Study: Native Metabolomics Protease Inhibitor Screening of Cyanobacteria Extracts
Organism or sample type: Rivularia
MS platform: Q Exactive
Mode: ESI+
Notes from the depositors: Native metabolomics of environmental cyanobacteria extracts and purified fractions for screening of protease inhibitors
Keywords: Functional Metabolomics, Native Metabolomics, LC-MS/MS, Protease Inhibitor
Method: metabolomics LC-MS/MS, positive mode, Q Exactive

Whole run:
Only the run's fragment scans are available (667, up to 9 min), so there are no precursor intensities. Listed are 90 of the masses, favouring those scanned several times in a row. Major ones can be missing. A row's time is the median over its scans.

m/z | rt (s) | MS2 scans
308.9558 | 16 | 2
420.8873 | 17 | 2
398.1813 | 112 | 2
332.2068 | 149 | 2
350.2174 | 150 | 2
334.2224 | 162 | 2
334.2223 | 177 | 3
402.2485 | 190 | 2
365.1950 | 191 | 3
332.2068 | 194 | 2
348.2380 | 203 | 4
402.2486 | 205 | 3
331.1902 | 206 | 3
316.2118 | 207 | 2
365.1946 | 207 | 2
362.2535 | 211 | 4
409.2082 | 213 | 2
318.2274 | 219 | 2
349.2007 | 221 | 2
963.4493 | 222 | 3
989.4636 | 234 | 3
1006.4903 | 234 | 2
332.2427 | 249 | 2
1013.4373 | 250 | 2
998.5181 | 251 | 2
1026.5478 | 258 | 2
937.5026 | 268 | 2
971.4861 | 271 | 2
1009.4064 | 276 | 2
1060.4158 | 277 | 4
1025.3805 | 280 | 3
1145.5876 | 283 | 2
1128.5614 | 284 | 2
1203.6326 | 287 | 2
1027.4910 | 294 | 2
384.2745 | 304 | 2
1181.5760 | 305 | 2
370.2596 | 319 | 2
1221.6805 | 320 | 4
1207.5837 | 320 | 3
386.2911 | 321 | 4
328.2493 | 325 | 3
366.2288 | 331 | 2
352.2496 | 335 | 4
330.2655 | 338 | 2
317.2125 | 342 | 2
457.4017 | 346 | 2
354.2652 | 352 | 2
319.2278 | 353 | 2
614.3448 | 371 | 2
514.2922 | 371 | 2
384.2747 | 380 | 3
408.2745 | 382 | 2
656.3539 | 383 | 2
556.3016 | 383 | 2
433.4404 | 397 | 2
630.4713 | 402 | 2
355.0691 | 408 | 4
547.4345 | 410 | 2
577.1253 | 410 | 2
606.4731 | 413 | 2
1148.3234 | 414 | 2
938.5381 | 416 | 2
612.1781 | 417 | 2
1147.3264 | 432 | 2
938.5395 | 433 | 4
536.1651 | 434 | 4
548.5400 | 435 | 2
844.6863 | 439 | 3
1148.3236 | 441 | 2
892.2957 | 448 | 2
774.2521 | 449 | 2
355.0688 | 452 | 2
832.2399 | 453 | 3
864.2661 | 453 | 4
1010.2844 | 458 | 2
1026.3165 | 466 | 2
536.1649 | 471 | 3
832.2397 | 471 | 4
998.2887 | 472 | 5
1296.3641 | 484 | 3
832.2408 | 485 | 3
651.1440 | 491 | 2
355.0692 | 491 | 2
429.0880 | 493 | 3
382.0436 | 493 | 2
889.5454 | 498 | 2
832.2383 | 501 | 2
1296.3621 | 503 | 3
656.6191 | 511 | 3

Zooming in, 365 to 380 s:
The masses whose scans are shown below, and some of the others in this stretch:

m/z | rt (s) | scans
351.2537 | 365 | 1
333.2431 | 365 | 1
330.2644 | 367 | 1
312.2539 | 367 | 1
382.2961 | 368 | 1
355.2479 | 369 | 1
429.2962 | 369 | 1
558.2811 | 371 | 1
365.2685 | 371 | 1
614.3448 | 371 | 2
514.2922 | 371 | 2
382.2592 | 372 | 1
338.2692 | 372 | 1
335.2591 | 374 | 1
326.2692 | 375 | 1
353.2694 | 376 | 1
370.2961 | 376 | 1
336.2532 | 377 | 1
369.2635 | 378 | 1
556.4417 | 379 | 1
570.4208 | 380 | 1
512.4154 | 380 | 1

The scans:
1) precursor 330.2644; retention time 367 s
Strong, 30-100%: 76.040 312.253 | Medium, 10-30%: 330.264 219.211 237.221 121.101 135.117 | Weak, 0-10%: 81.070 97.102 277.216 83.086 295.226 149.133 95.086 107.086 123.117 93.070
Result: Composition C18H36NO4+; not identified further. Class: Carboxylic acids and derivatives.
Assigned peaks: 76.040: C2H6NO2+; 81.070: C6H9+; 83.086: C6H11+; 93.070: C7H9+; 95.086: C7H11+; 97.102: C7H13+; 107.086: C8H11+; 121.101: C9H13+; 123.117: C9H15+; 135.117: C10H15+; 149.133: C11H17+; 219.211: C16H27+; 237.221: C16H29O+ (loss of C2H7NO3); 277.216: C18H29O2+ (loss of 2 H2O + NH3); 295.226: C18H31O3+ (loss of H2O + NH3); 312.253: C18H34NO3+ (loss of H2O); 330.264: C18H36NO4+ precursor

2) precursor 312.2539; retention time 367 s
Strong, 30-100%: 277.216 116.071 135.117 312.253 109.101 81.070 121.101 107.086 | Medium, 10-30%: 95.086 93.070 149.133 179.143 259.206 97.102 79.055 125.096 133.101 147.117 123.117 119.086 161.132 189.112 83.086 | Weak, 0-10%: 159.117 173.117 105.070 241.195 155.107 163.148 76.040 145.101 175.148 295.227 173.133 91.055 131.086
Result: Composition C18H34NO3+; not identified further.
Assigned peaks: 79.055: C6H7+; 81.070: C6H9+; 83.086: C6H11+; 91.055: C7H7+; 93.070: C7H9+; 95.086: C7H11+; 97.102: C7H13+; 105.070: C8H9+; 107.086: C8H11+; 109.101: C8H13+; 119.086: C9H11+; 121.101: C9H13+ (loss of C9H21NO3); 123.117: C9H15+ (loss of C9H19NO3); 125.096: C8H13O+ (loss of C10H21NO2); 131.086: C10H11+; 133.101: C10H13+; 135.117: C10H15+ (loss of C8H19NO3); 145.101: C11H13+; 147.117: C11H15+; 149.133: C11H17+ (loss of C7H17NO3); 155.107: C9H15O2+ (loss of C9H19NO); 159.117: C12H15+; 161.132: C12H17+; 163.148: C12H19+ (loss of C6H15NO3); 173.117: C9H17O3+ (loss of C9H17N); 179.143: C12H19O+ (loss of C6H15NO2); 241.195: C18H25+; 259.206: C18H27O+ (loss of 2 H2O + NH3); 277.216: C18H29O2+ (loss of H2O + NH3); 295.227: C18H31O3+ (loss of NH3); 312.253: C18H34NO3+ precursor

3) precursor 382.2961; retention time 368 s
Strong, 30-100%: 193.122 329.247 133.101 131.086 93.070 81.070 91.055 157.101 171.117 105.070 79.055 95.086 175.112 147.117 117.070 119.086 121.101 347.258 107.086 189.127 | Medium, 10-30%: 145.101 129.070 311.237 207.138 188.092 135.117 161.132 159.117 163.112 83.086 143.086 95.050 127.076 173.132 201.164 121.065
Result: Tentative composition C22H40NO4+.
Assigned peaks: 79.055: C6H7+; 81.070: C6H9+; 83.086: C6H11+; 91.055: C7H7+; 93.070: C7H9+; 95.050: C6H7O+; 95.086: C7H11+; 105.070: C8H9+; 107.086: C8H11+; 117.070: C9H9+; 119.086: C9H11+; 121.065: C8H9O+; 121.101: C9H13+; 127.076: C7H11O2+; 129.070: C10H9+; 131.086: C10H11+; 133.101: C10H13+; 135.117: C10H15+; 143.086: C11H11+; 145.101: C11H13+; 147.117: C11H15+; 157.101: C12H13+; 159.117: C12H15+; 161.132: C12H17+; 163.112: C11H15O+; 171.117: C13H15+; 173.132: C13H17+; 175.112: C12H15O+; 188.092: C8H14NO4+ (loss of C14H26); 189.127: C13H17O+; 193.122: C12H17O2+ (loss of C10H23NO2); 201.164: C15H21+; 207.138: C13H19O2+ (loss of C9H21NO2); 311.237: C22H31O+; 329.247: C22H33O2+ (loss of 2 H2O + NH3); 347.258: C22H35O3+ (loss of H2O + NH3)

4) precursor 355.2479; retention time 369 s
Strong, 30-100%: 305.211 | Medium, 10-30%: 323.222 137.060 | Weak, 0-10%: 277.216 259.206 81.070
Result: C20H35O5+; most likely C20H34O5 as [M+H]+. No structure assigned.
Assigned peaks: 81.070: C6H9+; 137.060: C8H9O2+; 259.206: C18H27O+; 277.216: C18H29O2+ (loss of C2H6O3); 305.211: C19H29O3+; 323.222: C19H31O4+ (loss of CH4O)

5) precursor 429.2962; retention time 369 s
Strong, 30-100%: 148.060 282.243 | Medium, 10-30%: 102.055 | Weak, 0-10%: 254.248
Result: C22H41N2O6+; most likely C22H40N2O6 as [M+H]+. No structure assigned. Class: Carboxylic acids and derivatives.
Assigned peaks: 102.055: C4H8NO2+; 148.060: C5H10NO4+; 254.248: C16H32NO+ (loss of C6H9NO5); 282.243: C17H32NO2+ (loss of C5H9NO4)

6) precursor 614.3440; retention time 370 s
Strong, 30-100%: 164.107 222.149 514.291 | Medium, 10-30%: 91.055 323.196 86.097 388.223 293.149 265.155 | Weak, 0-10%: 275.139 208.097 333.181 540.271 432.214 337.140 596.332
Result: C33H48N3O8+; most likely C33H47N3O8 as [M+H]+. No structure assigned.
Assigned peaks: 86.097: C5H12N+; 91.055: C7H7+; 164.107: C10H14NO+; 208.097: C11H14NO3+; 222.149: C13H20NO2+; 265.155: C14H21N2O3+; 275.139: C15H19N2O3+; 293.149: C15H21N2O4+; 323.196: C17H27N2O4+; 333.181: C18H25N2O4+; 337.140: C16H21N2O6+; 388.223: C21H30N3O4+; 432.214: C22H30N3O6+ (loss of C11H18O2); 514.291: C28H40N3O6+ (loss of C5H8O2); 540.271: C29H38N3O7+ (loss of C4H10O); 596.332: C33H46N3O7+ (loss of H2O)

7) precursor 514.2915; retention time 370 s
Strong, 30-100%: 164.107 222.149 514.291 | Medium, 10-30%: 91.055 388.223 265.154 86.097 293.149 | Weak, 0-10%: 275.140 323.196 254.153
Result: Formula candidates: C28H40N3O6+, score 0.70. Under C28H40N3O6+: assigned product ions: 388.223 C21H30N3O4+, 323.196 C17H27N2O4+, 293.149 C15H21N2O4+, 275.140 C15H19N2O3+, 265.154 C14H21N2O3+, 254.153 C17H20NO+, 222.149 C13H20NO2+, 164.107 C10H14NO+, 91.055 C7H7+, 86.097 C5H12N+. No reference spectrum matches.

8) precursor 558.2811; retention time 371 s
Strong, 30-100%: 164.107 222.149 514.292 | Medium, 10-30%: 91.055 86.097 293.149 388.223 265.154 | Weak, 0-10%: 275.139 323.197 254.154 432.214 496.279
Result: Tentative composition C29H40N3O8+.
Assigned peaks: 86.097: C5H12N+; 91.055: C7H7+; 164.107: C10H14NO+; 222.149: C13H20NO2+; 254.154: C17H20NO+; 265.154: C14H21N2O3+; 275.139: C15H19N2O3+; 293.149: C15H21N2O4+; 323.197: C17H27N2O4+; 388.223: C21H30N3O4+ (loss of C8H10O4); 432.214: C22H30N3O6+ (loss of C7H10O2); 514.292: C28H40N3O6+ (loss of CO2)

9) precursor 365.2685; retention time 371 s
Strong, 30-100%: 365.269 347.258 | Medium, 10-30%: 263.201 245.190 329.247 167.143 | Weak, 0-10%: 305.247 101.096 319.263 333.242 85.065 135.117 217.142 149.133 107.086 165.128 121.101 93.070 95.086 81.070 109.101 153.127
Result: Composition C22H37O4+; not identified further.
Assigned peaks: 81.070: C6H9+; 85.065: C5H9O+; 93.070: C7H9+; 95.086: C7H11+; 101.096: C6H13O+; 107.086: C8H11+; 109.101: C8H13+; 121.101: C9H13+; 135.117: C10H15+; 149.133: C11H17+; 153.127: C10H17O+; 165.128: C11H17O+; 167.143: C11H19O+ (loss of C11H18O3); 245.190: C17H25O+ (loss of C5H12O3); 263.201: C17H27O2+ (loss of C5H10O2); 305.247: C20H33O2+ (loss of C2H4O2); 319.263: C21H35O2+ (loss of CH2O2); 329.247: C22H33O2+ (loss of 2 H2O); 333.242: C21H33O3+ (loss of CH4O); 347.258: C22H35O3+ (loss of H2O); 365.269: C22H37O4+ precursor

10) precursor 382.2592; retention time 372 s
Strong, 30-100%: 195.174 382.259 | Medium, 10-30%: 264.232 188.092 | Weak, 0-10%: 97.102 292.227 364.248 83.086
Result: C21H36NO5+; most likely C21H35NO5 as [M+H]+. No structure assigned.
Assigned peaks: 83.086: C6H11+; 97.102: C7H13+; 188.092: C8H14NO4+ (loss of C13H22O); 195.174: C13H23O+ (loss of C8H13NO4); 264.232: C17H30NO+ (loss of C4H6O4); 292.227: C18H30NO2+ (loss of C3H6O3); 364.248: C21H34NO4+ (loss of H2O); 382.259: C21H36NO5+ precursor
Structure candidates for C21H35NO5 [M+H]+, most likely first: 13% CCCCCCCCCC=C(C)C(=O)N1CCCC1C(=O)OC(C)C(=O)O (in silico); 87% not listed

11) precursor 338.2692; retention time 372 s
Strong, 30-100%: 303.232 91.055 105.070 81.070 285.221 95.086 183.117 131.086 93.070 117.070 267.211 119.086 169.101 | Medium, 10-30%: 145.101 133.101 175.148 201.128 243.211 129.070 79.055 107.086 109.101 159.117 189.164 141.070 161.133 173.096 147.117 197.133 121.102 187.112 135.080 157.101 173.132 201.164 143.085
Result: Composition C20H36NO3+; not identified further.
Assigned peaks: 79.055: C6H7+; 81.070: C6H9+; 91.055: C7H7+; 93.070: C7H9+; 95.086: C7H11+; 105.070: C8H9+; 107.086: C8H11+; 109.101: C8H13+; 117.070: C9H9+; 119.086: C9H11+; 121.102: C9H13+; 129.070: C10H9+; 131.086: C10H11+; 133.101: C10H13+; 135.080: C9H11O+; 141.070: C11H9+; 143.085: C11H11+; 145.101: C11H13+; 147.117: C11H15+ (loss of C9H21NO3); 157.101: C12H13+; 159.117: C12H15+; 161.133: C12H17+ (loss of C8H19NO3); 169.101: C13H13+; 173.096: C12H13O+; 173.132: C13H17+; 175.148: C13H19+ (loss of C7H17NO3); 183.117: C14H15+; 189.164: C14H21+ (loss of C6H15NO3); 243.211: C18H27+; 267.211: C20H27+; 285.221: C20H29O+ (loss of 2 H2O + NH3); 303.232: C20H31O2+ (loss of H2O + NH3)

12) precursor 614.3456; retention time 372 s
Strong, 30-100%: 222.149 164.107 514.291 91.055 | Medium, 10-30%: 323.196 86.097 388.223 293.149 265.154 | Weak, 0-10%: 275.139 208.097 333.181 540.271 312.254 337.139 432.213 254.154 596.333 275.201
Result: C33H48N3O8+; most likely C33H47N3O8 as [M+H]+. No structure assigned.
Assigned peaks: 86.097: C5H12N+; 91.055: C7H7+; 164.107: C10H14NO+; 208.097: C11H14NO3+; 222.149: C13H20NO2+; 254.154: C17H20NO+; 265.154: C14H21N2O3+; 275.139: C15H19N2O3+; 275.201: C18H27O2+; 293.149: C15H21N2O4+; 312.254: C18H34NO3+; 323.196: C17H27N2O4+; 333.181: C18H25N2O4+; 337.139: C16H21N2O6+; 388.223: C21H30N3O4+; 432.213: C22H30N3O6+ (loss of C11H18O2); 514.291: C28H40N3O6+ (loss of C5H8O2); 540.271: C29H38N3O7+ (loss of C4H10O); 596.333: C33H46N3O7+ (loss of H2O)

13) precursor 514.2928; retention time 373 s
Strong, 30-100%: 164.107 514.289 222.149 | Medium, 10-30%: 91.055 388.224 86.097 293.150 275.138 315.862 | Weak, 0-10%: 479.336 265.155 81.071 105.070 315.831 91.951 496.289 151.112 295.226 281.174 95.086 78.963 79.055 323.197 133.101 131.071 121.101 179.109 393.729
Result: By mass alone: 164.107 C10H14NO+, 151.112 C10H15O+, 133.101 C10H13+, 131.071 C6H11O3+, 105.070 C8H9+, 95.086 C7H11+, 91.055 C7H7+, 86.097 C5H12N+, 81.071 C6H9+. Formula: undetermined. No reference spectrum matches.

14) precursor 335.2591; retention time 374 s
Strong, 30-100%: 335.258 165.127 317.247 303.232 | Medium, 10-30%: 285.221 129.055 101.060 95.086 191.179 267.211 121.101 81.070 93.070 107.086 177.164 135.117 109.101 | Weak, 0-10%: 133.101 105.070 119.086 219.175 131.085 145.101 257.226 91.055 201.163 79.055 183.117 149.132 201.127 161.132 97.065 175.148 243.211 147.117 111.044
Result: Composition C21H35O3+; not identified further.
Assigned peaks: 79.055: C6H7+; 81.070: C6H9+; 91.055: C7H7+; 93.070: C7H9+; 95.086: C7H11+; 97.065: C6H9O+; 101.060: C5H9O2+; 105.070: C8H9+; 107.086: C8H11+; 109.101: C8H13+; 111.044: C6H7O2+; 119.086: C9H11+; 121.101: C9H13+; 129.055: C6H9O3+; 131.085: C10H11+; 133.101: C10H13+; 135.117: C10H15+; 145.101: C11H13+ (loss of C10H22O3); 147.117: C11H15+ (loss of C10H20O3); 149.132: C11H17+ (loss of C10H18O3); 161.132: C12H17+ (loss of C9H18O3); 165.127: C11H17O+ (loss of C10H18O2); 175.148: C13H19+ (loss of C8H16O3); 177.164: C13H21+ (loss of C8H14O3); 183.117: C14H15+; 191.179: C14H23+ (loss of C7H12O3); 201.163: C15H21+ (loss of C6H14O3); 219.175: C15H23O+ (loss of C6H12O2); 243.211: C18H27+ (loss of C3H8O3); 257.226: C19H29+ (loss of C2H6O3); 267.211: C20H27+; 285.221: C20H29O+; 303.232: C20H31O2+ (loss of CH4O); 317.247: C21H33O2+ (loss of H2O); 335.258: C21H35O3+ precursor

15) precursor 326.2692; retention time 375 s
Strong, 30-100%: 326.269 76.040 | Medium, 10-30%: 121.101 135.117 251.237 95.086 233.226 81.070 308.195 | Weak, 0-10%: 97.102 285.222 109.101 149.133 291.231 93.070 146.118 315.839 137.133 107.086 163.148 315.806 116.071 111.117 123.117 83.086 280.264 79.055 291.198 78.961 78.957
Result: Composition C19H36NO3+; not identified further. Class: Carboxylic acids and derivatives.
Assigned peaks: 76.040: C2H6NO2+; 79.055: C6H7+; 81.070: C6H9+; 83.086: C6H11+; 93.070: C7H9+; 95.086: C7H11+; 97.102: C7H13+; 107.086: C8H11+; 109.101: C8H13+; 111.117: C8H15+; 116.071: C5H10NO2+; 121.101: C9H13+; 123.117: C9H15+; 135.117: C10H15+ (loss of C9H21NO3); 137.133: C10H17+ (loss of C9H19NO3); 146.118: C7H16NO2+ (loss of C12H20O); 149.133: C11H17+ (loss of C8H19NO3); 163.148: C12H19+ (loss of C7H17NO3); 233.226: C17H29+ (loss of C2H7NO3); 251.237: C17H31O+ (loss of C2H5NO2); 280.264: C18H34NO+ (loss of CH2O2); 291.231: C19H31O2+ (loss of H2O + NH3); 326.269: C19H36NO3+ precursor

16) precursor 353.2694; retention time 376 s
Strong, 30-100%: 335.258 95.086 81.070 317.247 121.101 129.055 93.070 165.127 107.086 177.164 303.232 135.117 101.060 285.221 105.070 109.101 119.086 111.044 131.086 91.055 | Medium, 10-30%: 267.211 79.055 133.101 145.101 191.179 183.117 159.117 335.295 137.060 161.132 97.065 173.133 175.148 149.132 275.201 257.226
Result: Composition C21H37O4+; not identified further.
Assigned peaks: 79.055: C6H7+; 81.070: C6H9+; 91.055: C7H7+; 93.070: C7H9+; 95.086: C7H11+; 97.065: C6H9O+; 101.060: C5H9O2+; 105.070: C8H9+; 107.086: C8H11+; 109.101: C8H13+; 111.044: C6H7O2+; 119.086: C9H11+; 121.101: C9H13+; 129.055: C6H9O3+; 131.086: C10H11+; 133.101: C10H13+; 135.117: C10H15+; 137.060: C8H9O2+; 145.101: C11H13+; 149.132: C11H17+; 159.117: C12H15+; 161.132: C12H17+ (loss of C9H20O4); 165.127: C11H17O+ (loss of C10H20O3); 173.133: C13H17+; 175.148: C13H19+ (loss of C8H18O4); 177.164: C13H21+ (loss of C8H16O4); 183.117: C14H15+; 191.179: C14H23+ (loss of C7H14O4); 257.226: C19H29+; 267.211: C20H27+; 275.201: C18H27O2+; 285.221: C20H29O+; 303.232: C20H31O2+; 317.247: C21H33O2+ (loss of 2 H2O); 335.258: C21H35O3+ (loss of H2O)

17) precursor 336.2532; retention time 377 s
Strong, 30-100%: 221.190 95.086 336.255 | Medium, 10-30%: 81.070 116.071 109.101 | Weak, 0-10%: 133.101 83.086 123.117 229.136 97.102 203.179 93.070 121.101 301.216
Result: C20H34NO3+; most likely C20H33NO3 as [M+H]+. No structure assigned.
Assigned peaks: 81.070: C6H9+; 83.086: C6H11+; 93.070: C7H9+; 95.086: C7H11+; 97.102: C7H13+; 109.101: C8H13+; 116.071: C5H10NO2+; 121.101: C9H13+; 123.117: C9H15+; 133.101: C10H13+; 203.179: C15H23+ (loss of C5H11NO3); 221.190: C15H25O+ (loss of C5H9NO2); 301.216: C20H29O2+ (loss of H2O + NH3); 336.255: C20H34NO3+ precursor

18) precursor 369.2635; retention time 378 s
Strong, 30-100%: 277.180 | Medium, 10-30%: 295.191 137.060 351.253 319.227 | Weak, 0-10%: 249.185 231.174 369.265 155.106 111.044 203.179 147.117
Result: Losses from the precursor: H2O to 351.253. Formula candidates: C21H37O5+, score 0.94. Top candidate: [M+H]+ of C21H36O5. Under C21H37O5+: assigned ions: 351.253 C21H35O4+, 319.227 C20H31O3+, 295.191 C17H27O4+, 249.185 C16H25O2+, 203.179 C15H23+, 155.106 C9H15O2+, 147.117 C11H15+, 137.060 C8H9O2+, 111.044 C6H7O2+. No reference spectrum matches.

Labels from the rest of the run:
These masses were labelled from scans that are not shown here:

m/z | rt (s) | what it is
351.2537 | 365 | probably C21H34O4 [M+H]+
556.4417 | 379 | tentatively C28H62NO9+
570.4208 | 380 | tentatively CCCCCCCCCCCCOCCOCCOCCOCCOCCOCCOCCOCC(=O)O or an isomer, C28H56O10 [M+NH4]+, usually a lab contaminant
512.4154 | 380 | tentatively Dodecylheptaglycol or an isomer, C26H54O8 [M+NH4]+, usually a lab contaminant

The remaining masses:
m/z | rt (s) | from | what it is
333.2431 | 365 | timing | probably [M+H-H2O]+ of the molecule that gives 351.2537 (C21H34O4)
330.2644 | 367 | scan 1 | C18H36NO4+
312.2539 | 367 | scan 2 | C18H34NO3+
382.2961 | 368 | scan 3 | tentatively C22H40NO4+
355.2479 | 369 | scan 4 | probably C20H34O5 [M+H]+
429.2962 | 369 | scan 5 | probably C22H40N2O6 [M+H]+
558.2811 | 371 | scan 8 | tentatively C29H40N3O8+
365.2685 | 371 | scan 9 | C22H37O4+
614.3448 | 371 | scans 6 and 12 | probably C33H47N3O8 [M+H]+
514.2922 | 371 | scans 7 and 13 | no label
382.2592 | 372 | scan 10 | probably C21H35NO5 [M+H]+
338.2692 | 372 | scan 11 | C20H36NO3+
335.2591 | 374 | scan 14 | C21H35O3+
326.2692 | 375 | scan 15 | C19H36NO3+
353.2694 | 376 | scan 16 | C21H37O4+
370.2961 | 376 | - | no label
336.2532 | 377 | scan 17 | probably C20H33NO3 [M+H]+
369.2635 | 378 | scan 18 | no label

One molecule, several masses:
- At 365 s, 2 masses probably come from one molecule, C21H34O4: 351.2537 [M+H]+ and 333.2431 [M+H-H2O]+.